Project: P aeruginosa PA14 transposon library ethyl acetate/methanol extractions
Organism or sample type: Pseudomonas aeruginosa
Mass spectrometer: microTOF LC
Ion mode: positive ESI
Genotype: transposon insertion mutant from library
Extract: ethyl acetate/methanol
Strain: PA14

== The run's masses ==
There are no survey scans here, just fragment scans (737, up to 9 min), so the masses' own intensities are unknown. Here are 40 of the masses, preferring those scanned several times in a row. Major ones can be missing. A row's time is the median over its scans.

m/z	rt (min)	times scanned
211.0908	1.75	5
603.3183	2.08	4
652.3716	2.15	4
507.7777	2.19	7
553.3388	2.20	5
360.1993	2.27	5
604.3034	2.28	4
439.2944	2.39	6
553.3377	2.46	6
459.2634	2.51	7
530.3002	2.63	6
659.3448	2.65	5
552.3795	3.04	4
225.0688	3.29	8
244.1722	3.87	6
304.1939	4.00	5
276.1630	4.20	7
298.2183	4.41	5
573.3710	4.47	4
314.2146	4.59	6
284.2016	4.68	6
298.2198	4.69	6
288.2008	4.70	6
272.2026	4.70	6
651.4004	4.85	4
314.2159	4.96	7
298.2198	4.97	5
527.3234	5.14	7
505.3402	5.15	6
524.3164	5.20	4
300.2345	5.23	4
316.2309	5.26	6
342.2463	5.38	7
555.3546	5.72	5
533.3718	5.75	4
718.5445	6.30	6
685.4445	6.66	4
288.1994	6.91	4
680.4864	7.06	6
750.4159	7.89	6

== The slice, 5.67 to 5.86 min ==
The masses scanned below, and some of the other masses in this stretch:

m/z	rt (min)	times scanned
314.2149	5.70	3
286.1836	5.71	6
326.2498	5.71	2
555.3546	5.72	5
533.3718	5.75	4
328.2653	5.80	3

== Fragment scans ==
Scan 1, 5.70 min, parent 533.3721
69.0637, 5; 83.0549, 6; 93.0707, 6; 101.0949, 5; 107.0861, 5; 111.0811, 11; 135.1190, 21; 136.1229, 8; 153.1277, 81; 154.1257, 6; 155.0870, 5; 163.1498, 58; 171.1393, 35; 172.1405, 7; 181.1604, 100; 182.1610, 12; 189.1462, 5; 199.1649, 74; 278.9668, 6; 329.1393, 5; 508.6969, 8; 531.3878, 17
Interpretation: Ion C28H53O9+, likely [M+H]+ of C28H52O9; structure open. (p = 0.95). Class: Fatty Acyls.
Peaks:
  189.1462 C10H21O3+
  181.1604 C12H21O+
  171.1393 C10H19O2+
  163.1498 C12H19+
  155.0870 C12H11+
  153.1277 C10H17O+
  111.0811 C7H11O+
  107.0861 C8H11+
  101.0949 C6H13O+
  93.0707 C7H9+

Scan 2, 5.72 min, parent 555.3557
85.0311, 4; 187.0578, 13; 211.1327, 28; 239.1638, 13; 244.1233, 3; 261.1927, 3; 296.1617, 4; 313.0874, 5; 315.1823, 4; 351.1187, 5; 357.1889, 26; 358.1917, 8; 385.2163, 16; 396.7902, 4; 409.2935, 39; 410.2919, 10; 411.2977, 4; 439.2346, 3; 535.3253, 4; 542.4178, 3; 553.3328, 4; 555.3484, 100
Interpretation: Comes out with scan 1, and the two masses fit one molecule, C28H52O9, as [M+H]+ there and [M+Na]+ here. Tentatively CCCCCCCCCC(CC(=O)O)OC(=O)CC(CCCCCCC)OC1OC(C)C(O)C(O)C1O or a related isomer (C28H52O9, [M+Na]+). (p = 0.51). Class: Fatty Acyls.
Peaks:
  555.3484 C28H52NaO9+ precursor
  439.2346 C21H36NaO8+
  409.2935 C22H42NaO5+
  385.2163 C18H34NaO7+
  315.1823 C16H27O6+
  313.0874 C12H18NaO8+
  187.0578 C6H12NaO5+
Ranked candidates for C28H52O9 [M+Na]+:
  CCCCCCCCCC(CC(=O)O)OC(=O)CC(CCCCCCC)OC1OC(C)C(O)C(O)C1O 0.40
  CCCCCCCCCC(CC(=O)OC(CCCCCCC)CC(=O)O)OC1OC(C)C(O)C(O)C1O 0.15
  none of these 0.45

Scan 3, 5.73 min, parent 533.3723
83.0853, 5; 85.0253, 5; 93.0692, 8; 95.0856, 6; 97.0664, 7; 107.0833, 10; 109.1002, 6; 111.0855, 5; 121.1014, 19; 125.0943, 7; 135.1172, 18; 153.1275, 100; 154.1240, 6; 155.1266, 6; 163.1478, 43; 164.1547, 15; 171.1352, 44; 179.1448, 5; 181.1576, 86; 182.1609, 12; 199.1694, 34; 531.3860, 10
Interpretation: Appears at about the same time as scan 2, and the two masses fit one molecule, C28H52O9, as [M+Na]+ there and [M+H]+ here. That would make the ion C28H53O9+.
Peaks:
  199.1694 C12H23O2+
  181.1576 C12H21O+
  179.1448 C12H19O+
  163.1478 C12H19+
  153.1275 C10H17O+
  135.1172 C10H15+
  125.0943 C8H13O+
  121.1014 C9H13+
  109.1002 C8H13+
  97.0664 C6H9O+
  95.0856 C7H11+
  93.0692 C7H9+
  83.0853 C6H11+

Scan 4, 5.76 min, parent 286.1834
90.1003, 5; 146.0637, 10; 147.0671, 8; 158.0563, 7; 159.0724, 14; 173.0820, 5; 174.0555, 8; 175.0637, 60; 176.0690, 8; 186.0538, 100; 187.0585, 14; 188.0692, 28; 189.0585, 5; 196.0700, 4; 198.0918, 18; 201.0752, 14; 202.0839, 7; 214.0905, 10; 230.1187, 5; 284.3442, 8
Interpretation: Probably not a sample metabolite as such: calcium adduct ion, CaC15H29NNa+. (p = 0.79)

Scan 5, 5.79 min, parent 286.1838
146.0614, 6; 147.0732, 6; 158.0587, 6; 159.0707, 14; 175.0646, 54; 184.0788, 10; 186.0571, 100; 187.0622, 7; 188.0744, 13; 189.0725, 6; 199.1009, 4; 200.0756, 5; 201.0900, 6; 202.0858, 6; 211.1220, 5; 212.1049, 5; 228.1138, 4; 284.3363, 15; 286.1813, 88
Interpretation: Probably not a sample metabolite as such: calcium adduct ion, CaC17H28N+. (p = 0.58)

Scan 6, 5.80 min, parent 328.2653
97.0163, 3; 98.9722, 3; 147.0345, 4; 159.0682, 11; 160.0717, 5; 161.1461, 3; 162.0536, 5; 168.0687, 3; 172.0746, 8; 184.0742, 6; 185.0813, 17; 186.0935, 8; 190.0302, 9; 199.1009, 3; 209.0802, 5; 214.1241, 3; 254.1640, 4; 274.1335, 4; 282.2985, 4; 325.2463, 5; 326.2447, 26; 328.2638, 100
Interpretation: Ion formula probably C22H34NO+. A better scan would help confirm this.

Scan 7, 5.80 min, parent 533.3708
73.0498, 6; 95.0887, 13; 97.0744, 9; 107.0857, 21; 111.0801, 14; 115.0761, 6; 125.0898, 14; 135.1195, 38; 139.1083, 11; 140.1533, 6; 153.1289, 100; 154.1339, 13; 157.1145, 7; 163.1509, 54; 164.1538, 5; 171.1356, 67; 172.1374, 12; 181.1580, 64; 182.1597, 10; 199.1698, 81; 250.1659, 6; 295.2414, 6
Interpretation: Comes out with scan 2, and together they fit one molecule, C28H52O9, as [M+Na]+ there and [M+H]+ here. From this scan alone: Tentatively CCCCCCCCCC(CC(=O)OC(CCCCCCC)CC(=O)O)OC1OC(C)C(O)C(O)C1O or a related isomer (C28H52O9, [M+H]+). (p = 0.52). Class: Fatty Acyls. A better scan would help confirm this.
Peaks:
  199.1698 C12H23O2+
  181.1580 C12H21O+
  153.1289 C10H17O+
  115.0761 C6H11O2+
  111.0801 C7H11O+
  107.0857 C8H11+
Ranked candidates for C28H52O9 [M+H]+:
  CCCCCCCCCC(CC(=O)OC(CCCCCCC)CC(=O)O)OC1OC(C)C(O)C(O)C1O 0.24
  CCCCCCCCCC(CC(=O)O)OC(=O)CC(CCCCCCC)OC1OC(C)C(O)C(O)C1O 0.17
  none of these 0.59

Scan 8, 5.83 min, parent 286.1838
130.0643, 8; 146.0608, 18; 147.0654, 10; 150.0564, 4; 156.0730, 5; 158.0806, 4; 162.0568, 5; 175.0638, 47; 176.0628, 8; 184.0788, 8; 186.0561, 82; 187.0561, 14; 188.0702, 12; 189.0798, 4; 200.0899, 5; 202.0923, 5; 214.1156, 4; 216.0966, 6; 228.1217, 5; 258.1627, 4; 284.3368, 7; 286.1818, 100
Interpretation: Ion formula probably C18H24NO2+. A better scan would help confirm this. (p = 0.65).
Peaks:
  286.1818 C18H24NO2+ precursor
  188.0702 C11H10NO2+
  186.0561 C11H8NO2+
  162.0568 C9H8NO2+
  150.0564 C8H8NO2+
  146.0608 C9H8NO+
  130.0643 C9H8N+
Ranked candidates for C18H23NO2 [M+H]+:
  1-hydroxy-2-(non-1-en-1-yl)quinolin-4-one, CCCCCCCC=Cc1cc(=O)c2ccccc2n1O 0.20
  CCCCCCCC=Cc1[nH]c2ccccc2c(=O)c1O (in silico) 0.04
  none of these 0.76

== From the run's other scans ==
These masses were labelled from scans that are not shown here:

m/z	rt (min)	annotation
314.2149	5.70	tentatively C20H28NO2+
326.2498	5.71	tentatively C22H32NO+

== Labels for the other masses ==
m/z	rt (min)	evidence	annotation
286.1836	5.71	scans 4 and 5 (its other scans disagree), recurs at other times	probably a calcium adduct ion (perhaps background, or a peak's tail)
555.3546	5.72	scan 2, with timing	tentatively CCCCCCCCCC(CC(=O)O)OC(=O)CC(CCCCCCC)OC1OC(C)C(O)C(O)C1O or an isomer, C28H52O9 [M+Na]+, though it may just be [M+Na]+ of the molecule that gives 533.3718 (C28H52O9)
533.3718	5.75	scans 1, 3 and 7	tentatively CCCCCCCCCC(CC(=O)OC(CCCCCCC)CC(=O)O)OC1OC(C)C(O)C(O)C1O or an isomer, C28H52O9 [M+H]+
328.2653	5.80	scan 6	tentatively C22H34NO+